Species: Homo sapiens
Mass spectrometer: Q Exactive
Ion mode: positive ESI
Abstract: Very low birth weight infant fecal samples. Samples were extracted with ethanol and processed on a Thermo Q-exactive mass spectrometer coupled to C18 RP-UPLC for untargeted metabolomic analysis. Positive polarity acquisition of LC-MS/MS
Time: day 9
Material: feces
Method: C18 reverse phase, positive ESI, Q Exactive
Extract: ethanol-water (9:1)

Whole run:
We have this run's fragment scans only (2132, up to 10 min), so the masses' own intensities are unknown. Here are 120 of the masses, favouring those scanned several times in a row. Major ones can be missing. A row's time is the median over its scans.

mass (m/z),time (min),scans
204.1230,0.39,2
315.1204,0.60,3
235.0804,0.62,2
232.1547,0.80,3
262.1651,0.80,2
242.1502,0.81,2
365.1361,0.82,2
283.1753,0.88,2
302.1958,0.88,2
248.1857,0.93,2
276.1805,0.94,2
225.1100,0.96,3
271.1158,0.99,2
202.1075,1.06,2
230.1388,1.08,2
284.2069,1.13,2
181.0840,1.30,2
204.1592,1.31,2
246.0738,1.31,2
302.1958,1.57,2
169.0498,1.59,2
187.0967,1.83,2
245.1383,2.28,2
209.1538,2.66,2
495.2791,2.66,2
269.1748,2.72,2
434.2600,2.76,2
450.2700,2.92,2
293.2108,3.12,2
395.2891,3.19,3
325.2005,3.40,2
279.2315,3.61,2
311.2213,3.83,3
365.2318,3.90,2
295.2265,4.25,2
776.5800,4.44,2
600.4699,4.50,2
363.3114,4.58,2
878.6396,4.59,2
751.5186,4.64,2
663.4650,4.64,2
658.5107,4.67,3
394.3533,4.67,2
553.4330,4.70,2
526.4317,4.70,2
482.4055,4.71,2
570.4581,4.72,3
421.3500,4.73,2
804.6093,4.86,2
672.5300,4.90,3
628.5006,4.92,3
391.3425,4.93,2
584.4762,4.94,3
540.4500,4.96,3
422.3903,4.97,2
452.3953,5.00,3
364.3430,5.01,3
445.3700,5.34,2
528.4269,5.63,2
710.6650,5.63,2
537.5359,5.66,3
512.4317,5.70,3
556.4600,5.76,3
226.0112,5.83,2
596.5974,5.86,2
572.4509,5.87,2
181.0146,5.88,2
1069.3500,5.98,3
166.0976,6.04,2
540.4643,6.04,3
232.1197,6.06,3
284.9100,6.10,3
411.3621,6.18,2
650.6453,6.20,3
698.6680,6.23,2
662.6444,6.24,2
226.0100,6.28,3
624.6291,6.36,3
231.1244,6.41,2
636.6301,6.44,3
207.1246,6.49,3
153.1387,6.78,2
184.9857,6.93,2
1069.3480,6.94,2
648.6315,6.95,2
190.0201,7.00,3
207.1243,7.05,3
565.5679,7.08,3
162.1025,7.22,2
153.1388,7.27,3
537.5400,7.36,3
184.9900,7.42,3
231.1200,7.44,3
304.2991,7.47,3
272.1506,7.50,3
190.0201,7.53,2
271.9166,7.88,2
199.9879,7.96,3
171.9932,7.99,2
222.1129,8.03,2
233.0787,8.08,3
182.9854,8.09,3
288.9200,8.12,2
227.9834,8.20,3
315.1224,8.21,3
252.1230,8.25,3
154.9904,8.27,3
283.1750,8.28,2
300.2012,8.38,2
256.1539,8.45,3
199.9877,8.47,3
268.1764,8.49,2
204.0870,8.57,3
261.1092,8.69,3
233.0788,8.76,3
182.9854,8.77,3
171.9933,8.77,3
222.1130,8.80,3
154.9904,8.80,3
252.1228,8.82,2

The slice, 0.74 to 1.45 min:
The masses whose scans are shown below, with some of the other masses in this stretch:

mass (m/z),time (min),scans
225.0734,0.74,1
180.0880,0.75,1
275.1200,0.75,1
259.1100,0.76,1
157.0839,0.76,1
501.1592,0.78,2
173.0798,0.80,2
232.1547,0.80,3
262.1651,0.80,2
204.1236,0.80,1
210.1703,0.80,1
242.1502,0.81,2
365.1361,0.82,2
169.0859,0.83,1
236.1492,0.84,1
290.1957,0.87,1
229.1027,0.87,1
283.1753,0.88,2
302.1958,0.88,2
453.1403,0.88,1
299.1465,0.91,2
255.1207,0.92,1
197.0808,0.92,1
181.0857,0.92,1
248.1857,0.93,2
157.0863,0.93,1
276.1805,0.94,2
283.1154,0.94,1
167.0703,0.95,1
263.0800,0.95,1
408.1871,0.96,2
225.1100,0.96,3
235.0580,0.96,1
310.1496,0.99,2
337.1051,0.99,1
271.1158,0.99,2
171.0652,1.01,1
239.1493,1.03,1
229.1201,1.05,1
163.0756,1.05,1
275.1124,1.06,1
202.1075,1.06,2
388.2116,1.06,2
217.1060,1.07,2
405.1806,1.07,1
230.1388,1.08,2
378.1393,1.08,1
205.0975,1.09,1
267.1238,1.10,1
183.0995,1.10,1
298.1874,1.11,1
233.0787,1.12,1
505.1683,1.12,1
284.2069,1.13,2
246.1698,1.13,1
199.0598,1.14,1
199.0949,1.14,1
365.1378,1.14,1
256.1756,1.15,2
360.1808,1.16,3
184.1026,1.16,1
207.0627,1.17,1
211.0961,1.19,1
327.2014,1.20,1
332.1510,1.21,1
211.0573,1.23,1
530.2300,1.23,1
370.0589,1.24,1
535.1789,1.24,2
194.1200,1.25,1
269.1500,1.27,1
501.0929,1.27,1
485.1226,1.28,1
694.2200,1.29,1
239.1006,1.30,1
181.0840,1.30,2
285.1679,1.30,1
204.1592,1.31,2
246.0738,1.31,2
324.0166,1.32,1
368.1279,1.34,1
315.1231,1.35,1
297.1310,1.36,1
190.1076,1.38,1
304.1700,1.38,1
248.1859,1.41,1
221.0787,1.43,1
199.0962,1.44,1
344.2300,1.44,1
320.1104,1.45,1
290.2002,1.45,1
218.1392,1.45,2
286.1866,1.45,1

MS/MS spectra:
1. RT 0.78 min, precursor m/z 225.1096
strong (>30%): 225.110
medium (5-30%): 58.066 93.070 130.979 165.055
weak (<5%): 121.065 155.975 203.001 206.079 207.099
Ion C10H18NaO4+, likely [M+Na]+ of C10H18O4; structure open.

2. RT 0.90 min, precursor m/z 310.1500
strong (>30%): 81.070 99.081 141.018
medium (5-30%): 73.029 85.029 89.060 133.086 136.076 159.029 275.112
Ion C12H24NO8+, likely [M+NH4]+ of C12H20O8; structure open. Confidence 0.97.
Chance of each structure for C12H20O8 [M+NH4]+:
- O=C(O)C1OC(OC2CCCCC2O)C(O)C(O)C1O (10%)
- O=C(O)C1OC(OC2CCC(O)CC2)C(O)C(O)C1O (in silico) (4%)
- not listed (86%)
Annotated peaks:
- m/z 275.112 C12H19O7+
- m/z 159.029 C6H7O5+
- m/z 141.018 C6H5O4+
- m/z 133.086 C6H13O3+
- m/z 99.081 C6H11O+
- m/z 89.060 C4H9O2+
- m/z 85.029 C4H5O2+
- m/z 81.070 C6H9+
- m/z 73.029 C3H5O2+

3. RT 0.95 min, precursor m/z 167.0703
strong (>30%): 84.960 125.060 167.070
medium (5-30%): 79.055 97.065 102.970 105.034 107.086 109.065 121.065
Ion formula C9H11O3+; adduct and structure open. Confidence 1.00.
Annotated peaks:
- m/z 167.070 precursor
- m/z 125.060 C7H9O2+
- m/z 121.065 C8H9O+
- m/z 109.065 C7H9O+
- m/z 105.034 C7H5O+
- m/z 97.065 C6H9O+
- m/z 79.055 C6H7+

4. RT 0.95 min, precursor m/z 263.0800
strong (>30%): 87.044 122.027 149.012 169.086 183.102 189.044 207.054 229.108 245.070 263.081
Precursor loses H2O to 245.070. Fragments with one fitting formula: 87.044 C4H7O2+.

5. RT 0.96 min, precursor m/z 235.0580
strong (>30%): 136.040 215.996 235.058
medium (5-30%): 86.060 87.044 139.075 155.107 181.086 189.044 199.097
Tentative composition C10H12NaO5+. Another ion of the same compound would help confirm this.

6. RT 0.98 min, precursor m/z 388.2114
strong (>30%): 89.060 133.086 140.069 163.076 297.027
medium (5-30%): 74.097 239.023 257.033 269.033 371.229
Ion C22H30NO5+, likely [M+H]+ of C22H29NO5; structure open. A better scan would help confirm this. Confidence 0.72.
Chance of each structure for C22H29NO5 [M+H]+:
- CCOC(=O)c1cc(C(C)(C)C)oc1CNC(=O)c1c(C)oc2c1CCCC2 (32%)
- not listed (68%)
Annotated peaks:
- m/z 163.076 C10H11O2+
- m/z 74.097 C4H12N+

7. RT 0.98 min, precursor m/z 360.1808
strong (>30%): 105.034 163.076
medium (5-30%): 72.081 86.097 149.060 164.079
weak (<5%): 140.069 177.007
Tentatively Di(propylene glycol) dibenzoate, CC(COCC(C)OC(=O)c1ccccc1)OC(=O)c1ccccc1 (C20H22O5, [M+NH4]+). Confidence 0.61.
Chance of each structure for C20H22O5 [M+NH4]+:
- Di(propylene glycol) dibenzoate, CC(COCC(C)OC(=O)c1ccccc1)OC(=O)c1ccccc1 (61%)
- 2-(2-benzoyloxypropoxy)propyl benzoate, CC(COC(=O)c1ccccc1)OCC(C)OC(=O)c1ccccc1 (14%)
- 2-(1-benzoyloxypropan-2-yloxy)propyl benzoate, CC(COC(=O)c1ccccc1)OC(C)COC(=O)c1ccccc1 (6%)
- 3-(3-benzoyloxypropoxy)propyl benzoate, O=C(OCCCOCCCOC(=O)c1ccccc1)c1ccccc1 (4%)
- not listed (15%)
Annotated peaks:
- m/z 163.076 C10H11O2+
- m/z 149.060 C9H9O2+
- m/z 105.034 C7H5O+

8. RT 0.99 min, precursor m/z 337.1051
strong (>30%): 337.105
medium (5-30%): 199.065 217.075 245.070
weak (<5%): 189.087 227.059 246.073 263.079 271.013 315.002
Tentative composition C18H18NaO5+. A better scan would help confirm this.

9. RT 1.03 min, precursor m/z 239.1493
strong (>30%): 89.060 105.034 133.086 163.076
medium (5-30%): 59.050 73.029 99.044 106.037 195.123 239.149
Ion formula C10H23O6+; adduct and structure open. May be an in-source fragment. Confidence 1.00.
Annotated peaks:
- m/z 239.149 precursor
- m/z 195.123 C8H19O5+
- m/z 133.086 C6H13O3+
- m/z 105.034 C7H5O+
- m/z 99.044 C5H7O2+
- m/z 89.060 C4H9O2+
- m/z 73.029 C3H5O2+
- m/z 59.050 C3H7O+

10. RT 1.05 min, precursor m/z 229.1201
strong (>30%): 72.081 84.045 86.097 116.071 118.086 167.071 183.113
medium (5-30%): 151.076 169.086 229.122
Ion C10H17N2O4+, likely [M+H]+ of C10H16N2O4; structure open. Confidence 0.95. Class: Carboxylic acids and derivatives.
Chance of each structure for C10H16N2O4 [M+H]+:
- Pyroglutamylvaline, CC(C)C(NC(=O)C1CCC(=O)N1)C(=O)O (14%)
- not listed (86%)
Annotated peaks:
- m/z 183.113 C9H15N2O2+
- m/z 169.086 C9H13O3+
- m/z 167.071 C9H11O3+
- m/z 151.076 C9H11O2+
- m/z 118.086 C5H12NO2+
- m/z 116.071 C5H10NO2+
- m/z 86.097 C5H12N+
- m/z 84.045 C4H6NO+
- m/z 72.081 C4H10N+

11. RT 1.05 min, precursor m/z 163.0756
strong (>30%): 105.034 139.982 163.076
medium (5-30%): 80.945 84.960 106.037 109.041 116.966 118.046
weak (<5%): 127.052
Ion formula C10H11O2+; adduct and structure open. May be an in-source fragment. Confidence 1.00.
Annotated peaks:
- m/z 163.076 precursor
- m/z 105.034 C7H5O+

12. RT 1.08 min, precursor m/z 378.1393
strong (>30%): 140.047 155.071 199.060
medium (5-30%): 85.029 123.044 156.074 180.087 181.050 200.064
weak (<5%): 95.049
Glucosyringic acid, COc1cc(C(=O)O)cc(OC)c1OC1OC(CO)C(O)C(O)C1O or a close isomer (C15H20O10, [M+NH4]+). Confidence 0.94.
Chance of each structure for C15H20O10 [M+NH4]+:
- Glucosyringic acid, COc1cc(C(=O)O)cc(OC)c1OC1OC(CO)C(O)C(O)C1O (40%)
- Benzoic acid + 1O, 2MeO, O-Hex, COc1cc(C(=O)OC2OC(CO)C(O)C(O)C2O)cc(OC)c1O (12%)
- not listed (48%)
Annotated peaks:
- m/z 199.060 C9H11O5+
- m/z 181.050 C9H9O4+
- m/z 180.087 C6H14NO5+
- m/z 155.071 C8H11O3+
- m/z 140.047 C7H8O3+•
- m/z 123.044 C7H7O2+
- m/z 95.049 C6H7O+
- m/z 85.029 C4H5O2+

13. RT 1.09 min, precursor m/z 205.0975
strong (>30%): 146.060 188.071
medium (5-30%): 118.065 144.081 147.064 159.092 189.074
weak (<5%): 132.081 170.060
Tryptophan, C11H12N2O2, [M+H]+, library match (level 2). SMILES NC(Cc1c[nH]c2ccccc12)C(=O)O The spectrum does not separate it from O=C(O)CNCc1c[nH]c2ccccc12.
Annotated peaks:
- m/z 188.071 C11H10NO2+
- m/z 170.060 C11H8NO+
- m/z 159.092 C10H11N2+
- m/z 146.060 C9H8NO+
- m/z 144.081 C10H10N+
- m/z 132.081 C9H10N+
- m/z 118.065 C8H8N+

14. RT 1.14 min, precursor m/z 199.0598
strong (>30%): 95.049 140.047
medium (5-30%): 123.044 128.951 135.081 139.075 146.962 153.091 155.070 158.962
Tentatively Syringic acid, COc1cc(C(=O)O)cc(OC)c1O or a related isomer (C9H10O5, [M+H]+). Confidence 0.53.
Chance of each structure for C9H10O5 [M+H]+:
- Syringic acid, COc1cc(C(=O)O)cc(OC)c1O (27%)
- 3-Hydroxy-4,5-dimethoxybenzoic acid, COc1cc(C(=O)O)cc(O)c1OC (12%)
- not listed (61%)
Annotated peaks:
- m/z 155.070 C8H11O3+
- m/z 140.047 C7H8O3+•
- m/z 123.044 C7H7O2+
- m/z 95.049 C6H7O+

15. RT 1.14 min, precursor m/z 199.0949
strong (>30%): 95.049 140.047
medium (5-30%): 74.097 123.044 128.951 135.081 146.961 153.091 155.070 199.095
No confident match or formula.

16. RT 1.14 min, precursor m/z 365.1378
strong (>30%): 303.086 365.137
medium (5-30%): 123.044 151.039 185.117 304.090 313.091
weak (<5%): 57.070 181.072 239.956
Tentative composition C20H22NaO5+. A better scan would help confirm this.

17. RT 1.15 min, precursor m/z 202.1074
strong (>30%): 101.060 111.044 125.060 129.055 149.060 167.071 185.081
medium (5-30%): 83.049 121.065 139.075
Ion formula C9H16NO4+; adduct and structure open. Confidence 0.99.
Annotated peaks:
- m/z 185.081 C9H13O4+
- m/z 167.071 C9H11O3+
- m/z 149.060 C9H9O2+
- m/z 139.075 C8H11O2+
- m/z 129.055 C6H9O3+
- m/z 125.060 C7H9O2+
- m/z 121.065 C8H9O+
- m/z 111.044 C6H7O2+
- m/z 101.060 C5H9O2+
- m/z 83.049 C5H7O+

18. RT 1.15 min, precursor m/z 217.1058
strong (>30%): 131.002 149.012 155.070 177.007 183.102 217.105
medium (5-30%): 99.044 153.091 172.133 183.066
Tentative composition C9H14N4NaO+. A better scan would help confirm this. Much of the strong signal is not assigned to this ion.

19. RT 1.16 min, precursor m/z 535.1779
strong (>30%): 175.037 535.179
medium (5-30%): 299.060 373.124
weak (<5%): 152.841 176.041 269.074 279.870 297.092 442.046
Tentative composition C24H32NaO12+. A better scan would help confirm this. Confidence 0.72.
Annotated peaks:
- m/z 535.179 precursor
- m/z 175.037 C8H8NaO3+

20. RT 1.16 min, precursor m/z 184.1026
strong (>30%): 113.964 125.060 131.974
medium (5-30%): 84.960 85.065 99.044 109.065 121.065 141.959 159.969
Tentative composition C6H11N6O+. What was isolated is the M+1 isotope of that ion.

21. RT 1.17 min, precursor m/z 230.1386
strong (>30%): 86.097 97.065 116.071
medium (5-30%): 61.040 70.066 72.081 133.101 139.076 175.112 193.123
Ion formula C11H20NO4+; adduct and structure open. Confidence 1.00.
Annotated peaks:
- m/z 139.076 C8H11O2+
- m/z 133.101 C10H13+
- m/z 97.065 C6H9O+

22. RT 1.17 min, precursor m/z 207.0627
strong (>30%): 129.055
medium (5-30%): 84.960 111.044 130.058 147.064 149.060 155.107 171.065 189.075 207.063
Ion C9H12NaO4+, likely [M+Na]+ of C9H12O4; structure open. Another ion of the same compound would help confirm this. Confidence 0.90.
Annotated peaks:
- m/z 207.063 precursor
- m/z 171.065 C8H11O4+
- m/z 149.060 C9H9O2+
- m/z 129.055 C6H9O3+
- m/z 111.044 C6H7O2+

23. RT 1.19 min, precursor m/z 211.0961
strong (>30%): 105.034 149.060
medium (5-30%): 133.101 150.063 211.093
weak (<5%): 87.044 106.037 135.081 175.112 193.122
Tentatively 2-(2-Hydroxyethoxy)ethyl benzoate, O=C(OCCOCCO)c1ccccc1 or a related isomer (C11H14O4, [M+H]+). Confidence 0.52.
Chance of each structure for C11H14O4 [M+H]+:
- 2-(2-Hydroxyethoxy)ethyl benzoate, O=C(OCCOCCO)c1ccccc1 (43%)
- not listed (57%)
Annotated peaks:
- m/z 149.060 C9H9O2+
- m/z 133.101 C10H13+
- m/z 105.034 C7H5O+

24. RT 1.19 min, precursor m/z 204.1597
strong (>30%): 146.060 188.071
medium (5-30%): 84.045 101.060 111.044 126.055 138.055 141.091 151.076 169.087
Tentative composition C10H22NO3+. A better scan would help confirm this. Much of the strong signal is not assigned to this ion.

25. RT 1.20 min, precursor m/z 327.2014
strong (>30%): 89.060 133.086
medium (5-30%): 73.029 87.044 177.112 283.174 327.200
Tentatively heptaethylene glycol, OCCOCCOCCOCCOCCOCCOCCO (C14H30O8, [M+H]+). Confidence 0.59.
Chance of each structure for C14H30O8 [M+H]+:
- heptaethylene glycol, OCCOCCOCCOCCOCCOCCOCCO (59%)
- not listed (41%)
Annotated peaks:
- m/z 327.200 precursor
- m/z 283.174 C12H27O7+
- m/z 177.112 C8H17O4+
- m/z 133.086 C6H13O3+
- m/z 89.060 C4H9O2+
- m/z 87.044 C4H7O2+
- m/z 73.029 C3H5O2+

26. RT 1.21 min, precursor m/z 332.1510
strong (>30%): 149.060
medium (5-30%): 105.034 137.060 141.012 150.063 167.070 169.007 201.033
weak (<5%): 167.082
Tentative composition C18H22NO5+. A better scan would help confirm this. Confidence 0.85.
Annotated peaks:
- m/z 167.070 C9H11O3+
- m/z 149.060 C9H9O2+
- m/z 137.060 C8H9O2+
- m/z 105.034 C7H5O+

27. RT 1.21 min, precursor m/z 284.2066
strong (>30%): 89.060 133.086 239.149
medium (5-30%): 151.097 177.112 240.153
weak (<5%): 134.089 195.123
Tentatively 3,6,9,12,15-Pentaoxaheptadecan-1-ol, CCOCCOCCOCCOCCOCCO (C12H26O6, [M+NH4]+). Confidence 0.55.
Chance of each structure for C12H26O6 [M+NH4]+:
- 3,6,9,12,15-Pentaoxaheptadecan-1-ol, CCOCCOCCOCCOCCOCCO (55%)
- not listed (45%)
Annotated peaks:
- m/z 239.149 C10H23O6+
- m/z 195.123 C8H19O5+
- m/z 151.097 C6H15O4+
- m/z 133.086 C6H13O3+
- m/z 89.060 C4H9O2+

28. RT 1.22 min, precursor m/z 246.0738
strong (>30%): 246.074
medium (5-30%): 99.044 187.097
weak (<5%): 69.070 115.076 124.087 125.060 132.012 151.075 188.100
Tentative composition C11H13NNaO4+. A better scan would help confirm this.

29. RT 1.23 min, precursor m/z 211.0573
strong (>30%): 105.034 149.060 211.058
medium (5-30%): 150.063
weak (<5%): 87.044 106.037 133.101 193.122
Ion formula C8H12NaO5+; adduct and structure open. Another ion of the same compound would help confirm this.

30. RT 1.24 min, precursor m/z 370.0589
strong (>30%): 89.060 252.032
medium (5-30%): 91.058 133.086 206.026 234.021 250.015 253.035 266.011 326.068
Reads as metal adduct ion. Confidence 0.54.

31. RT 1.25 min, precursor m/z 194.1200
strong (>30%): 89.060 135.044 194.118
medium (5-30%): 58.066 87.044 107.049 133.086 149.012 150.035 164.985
Ion C11H16NO2+, likely [M+H]+ of C11H15NO2; structure open. Confidence 0.85.
Annotated peaks:
- m/z 194.118 precursor
- m/z 135.044 C8H7O2+
- m/z 107.049 C7H7O+
- m/z 87.044 C4H7O2+
- m/z 58.066 C3H8N+

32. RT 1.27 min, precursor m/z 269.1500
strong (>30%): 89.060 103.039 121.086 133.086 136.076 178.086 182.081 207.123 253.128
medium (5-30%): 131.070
Tentatively Tyr-C4:0, CCCC(=O)NC(Cc1ccc(O)cc1)C(=O)O (C13H17NO4, [M+NH4]+). Confidence 0.61. Class: Carboxylic acids and derivatives. A better scan would help confirm this.
Chance of each structure for C13H17NO4 [M+NH4]+:
- Tyr-C4:0, CCCC(=O)NC(Cc1ccc(O)cc1)C(=O)O (61%)
- CCOC(=O)C(Cc1ccc(O)cc1)NC(C)=O (8%)
- not listed (31%)
Annotated peaks:
- m/z 182.081 C9H12NO3+
- m/z 178.086 C10H12NO2+
- m/z 136.076 C8H10NO+
- m/z 133.086 C6H13O3+
- m/z 131.070 C6H11O3+
- m/z 121.086 C5H13O3+
- m/z 103.039 C4H7O3+
- m/z 89.060 C4H9O2+

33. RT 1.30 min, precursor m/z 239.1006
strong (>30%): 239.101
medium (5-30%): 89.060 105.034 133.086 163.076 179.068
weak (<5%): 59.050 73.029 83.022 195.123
Fragments with one fitting formula: 89.060 C4H9O2+, 73.029 C3H5O2+, 59.050 C3H7O+.

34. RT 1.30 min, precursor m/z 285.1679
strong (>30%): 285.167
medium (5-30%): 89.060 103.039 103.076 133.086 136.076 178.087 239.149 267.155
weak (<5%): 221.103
Fragments with one fitting formula: 103.039 C4H7O3+, 89.060 C4H9O2+.

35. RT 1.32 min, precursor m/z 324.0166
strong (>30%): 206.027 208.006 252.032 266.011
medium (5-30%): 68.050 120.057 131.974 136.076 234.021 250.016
Precursor loses C2H2O3 to 250.016. Tentative formulas, best first: C13H10NO7S+, score 0.56. If right, neutral C13H9NO7S, [M+H]+. Under C13H10NO7S+: fragment formulas: 266.011 C11H8NO5S+, 252.032 C11H10NO4S+, 250.016 C11H8NO4S+, 234.021 C11H8NO3S+, 208.006 C9H6NO3S+, 206.027 C10H8NO2S+, 131.974 C3H2NO3S+.

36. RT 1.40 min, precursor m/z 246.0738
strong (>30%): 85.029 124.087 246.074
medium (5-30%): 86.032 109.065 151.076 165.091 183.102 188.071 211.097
Tentative composition C11H13NNaO4+. A better scan would help confirm this. Confidence 0.84.
Annotated peaks:
- m/z 246.074 precursor
- m/z 188.071 C11H10NO2+
- m/z 165.091 C10H13O2+
- m/z 151.076 C9H11O2+
- m/z 109.065 C7H9O+
- m/z 85.029 C4H5O2+

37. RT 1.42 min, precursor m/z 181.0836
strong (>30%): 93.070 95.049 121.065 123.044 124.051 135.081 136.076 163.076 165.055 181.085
Tentative composition C8H14NaO3+. A better scan would help confirm this.

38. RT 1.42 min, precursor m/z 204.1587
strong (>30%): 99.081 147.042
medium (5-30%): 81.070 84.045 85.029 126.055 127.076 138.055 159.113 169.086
Ion C10H22NO3+, likely [M+NH4]+ of C10H18O3; structure open. Much of the strong signal is not assigned to this ion.

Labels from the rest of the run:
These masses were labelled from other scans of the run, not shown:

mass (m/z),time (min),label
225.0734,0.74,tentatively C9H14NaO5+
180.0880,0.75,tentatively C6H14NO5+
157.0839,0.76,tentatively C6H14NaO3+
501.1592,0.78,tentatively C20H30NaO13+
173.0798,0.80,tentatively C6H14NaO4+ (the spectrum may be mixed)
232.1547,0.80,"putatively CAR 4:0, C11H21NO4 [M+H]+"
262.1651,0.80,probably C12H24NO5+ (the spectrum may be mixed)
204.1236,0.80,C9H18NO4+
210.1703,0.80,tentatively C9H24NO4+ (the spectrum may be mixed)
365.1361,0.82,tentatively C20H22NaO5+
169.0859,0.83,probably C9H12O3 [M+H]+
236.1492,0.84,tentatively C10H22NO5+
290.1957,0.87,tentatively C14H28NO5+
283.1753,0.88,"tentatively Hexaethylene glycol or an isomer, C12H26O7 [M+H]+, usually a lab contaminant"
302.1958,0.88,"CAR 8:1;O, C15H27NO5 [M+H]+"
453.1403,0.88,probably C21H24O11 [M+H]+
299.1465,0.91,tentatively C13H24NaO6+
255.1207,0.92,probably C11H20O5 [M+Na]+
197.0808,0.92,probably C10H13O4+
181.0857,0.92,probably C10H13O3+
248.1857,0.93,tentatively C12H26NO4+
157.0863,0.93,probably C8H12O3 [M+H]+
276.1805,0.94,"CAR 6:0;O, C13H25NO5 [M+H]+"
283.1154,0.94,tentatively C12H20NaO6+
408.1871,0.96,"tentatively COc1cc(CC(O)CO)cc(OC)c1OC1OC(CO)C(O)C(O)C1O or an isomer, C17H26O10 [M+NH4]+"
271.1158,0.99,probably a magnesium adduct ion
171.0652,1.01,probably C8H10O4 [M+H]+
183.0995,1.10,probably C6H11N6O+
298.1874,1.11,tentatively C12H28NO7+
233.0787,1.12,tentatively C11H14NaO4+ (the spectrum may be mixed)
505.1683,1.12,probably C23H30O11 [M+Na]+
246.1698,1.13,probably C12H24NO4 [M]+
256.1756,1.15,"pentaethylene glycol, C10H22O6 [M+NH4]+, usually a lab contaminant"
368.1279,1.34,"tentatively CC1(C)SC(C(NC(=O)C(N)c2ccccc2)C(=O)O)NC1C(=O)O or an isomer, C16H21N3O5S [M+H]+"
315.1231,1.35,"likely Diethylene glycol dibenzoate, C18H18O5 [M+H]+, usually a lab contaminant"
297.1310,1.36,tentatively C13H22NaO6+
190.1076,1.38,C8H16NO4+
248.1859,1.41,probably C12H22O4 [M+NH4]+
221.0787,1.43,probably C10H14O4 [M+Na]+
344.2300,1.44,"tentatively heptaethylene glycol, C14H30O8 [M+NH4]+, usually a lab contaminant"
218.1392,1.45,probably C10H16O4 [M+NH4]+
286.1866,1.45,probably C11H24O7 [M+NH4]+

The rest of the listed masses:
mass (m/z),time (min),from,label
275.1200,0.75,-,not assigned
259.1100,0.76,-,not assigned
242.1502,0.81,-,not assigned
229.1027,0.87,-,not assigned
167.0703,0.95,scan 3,C9H11O3+
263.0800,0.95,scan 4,not assigned
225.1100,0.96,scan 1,probably C10H18O4 [M+Na]+
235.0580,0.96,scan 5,tentatively C10H12NaO5+
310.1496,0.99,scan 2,probably C12H20O8 [M+NH4]+
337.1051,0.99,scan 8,tentatively C18H18NaO5+
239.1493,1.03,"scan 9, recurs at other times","C10H23O6+ (perhaps background, or a peak's tail)"
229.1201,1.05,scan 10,probably C10H16N2O4 [M+H]+
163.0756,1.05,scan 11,C10H11O2+
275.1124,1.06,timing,probably [M+H-H2O]+ of the molecule that gives 310.1496 (C12H20O8)
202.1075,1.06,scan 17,C9H16NO4+
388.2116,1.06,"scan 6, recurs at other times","probably C22H29NO5 [M+H]+ (perhaps background, or a peak's tail)"
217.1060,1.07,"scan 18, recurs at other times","tentatively C9H14N4NaO+ (the spectrum may be mixed) (perhaps background, or a peak's tail)"
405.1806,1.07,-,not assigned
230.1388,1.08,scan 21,C11H20NO4+
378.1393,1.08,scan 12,"Glucosyringic acid or an isomer, C15H20O10 [M+NH4]+"
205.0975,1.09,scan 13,"putatively Tryptophan or an isomer, C11H12N2O2 [M+H]+"
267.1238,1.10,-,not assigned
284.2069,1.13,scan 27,"tentatively 3,6,9,12,15-Pentaoxaheptadecan-1-ol, C12H26O6 [M+NH4]+, usually a lab contaminant"
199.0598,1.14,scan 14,"tentatively Syringic acid or an isomer, C9H10O5 [M+H]+"
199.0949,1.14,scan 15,not assigned
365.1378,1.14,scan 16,tentatively C20H22NaO5+
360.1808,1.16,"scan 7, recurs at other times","tentatively Di(propylene glycol) dibenzoate, C20H22O5 [M+NH4]+, usually a lab contaminant (perhaps background, or a peak's tail)"
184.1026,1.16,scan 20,perhaps an isotope peak of C6H11N6O+
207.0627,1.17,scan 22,probably C9H12O4 [M+Na]+
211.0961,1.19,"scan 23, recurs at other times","tentatively 2-(2-Hydroxyethoxy)ethyl benzoate or an isomer, C11H14O4 [M+H]+, usually a lab contaminant (perhaps background, or a peak's tail)"
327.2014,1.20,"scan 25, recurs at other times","tentatively heptaethylene glycol, C14H30O8 [M+H]+, usually a lab contaminant (perhaps background, or a peak's tail)"
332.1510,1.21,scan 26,tentatively C18H22NO5+
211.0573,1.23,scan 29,probably C8H12NaO5+
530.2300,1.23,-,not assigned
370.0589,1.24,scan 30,probably a metal adduct ion
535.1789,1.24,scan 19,tentatively C24H32NaO12+
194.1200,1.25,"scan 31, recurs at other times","probably C11H15NO2 [M+H]+ (perhaps background, or a peak's tail)"
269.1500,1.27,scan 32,"tentatively Tyr-C4:0, C13H17NO4 [M+NH4]+"
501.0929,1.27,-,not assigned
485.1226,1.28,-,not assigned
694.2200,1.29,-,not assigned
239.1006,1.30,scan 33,not assigned
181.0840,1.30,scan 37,tentatively C8H14NaO3+
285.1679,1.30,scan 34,not assigned
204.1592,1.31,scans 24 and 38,probably C10H18O3 [M+NH4]+ (the spectrum may be mixed)
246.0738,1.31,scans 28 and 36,tentatively C11H13NNaO4+
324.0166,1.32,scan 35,not assigned
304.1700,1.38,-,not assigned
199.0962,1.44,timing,probably [M+H]+ of the molecule that gives 221.0787 (C10H14O4)
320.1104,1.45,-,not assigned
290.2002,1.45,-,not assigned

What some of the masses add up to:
- At 0.99 min, 2 masses probably come from one molecule, C12H20O8: 310.1496 [M+NH4]+ and 275.1124 [M+H-H2O]+.
- At 1.43 min, 2 masses probably come from one molecule, C10H14O4: 221.0787 [M+Na]+ and 199.0962 [M+H]+.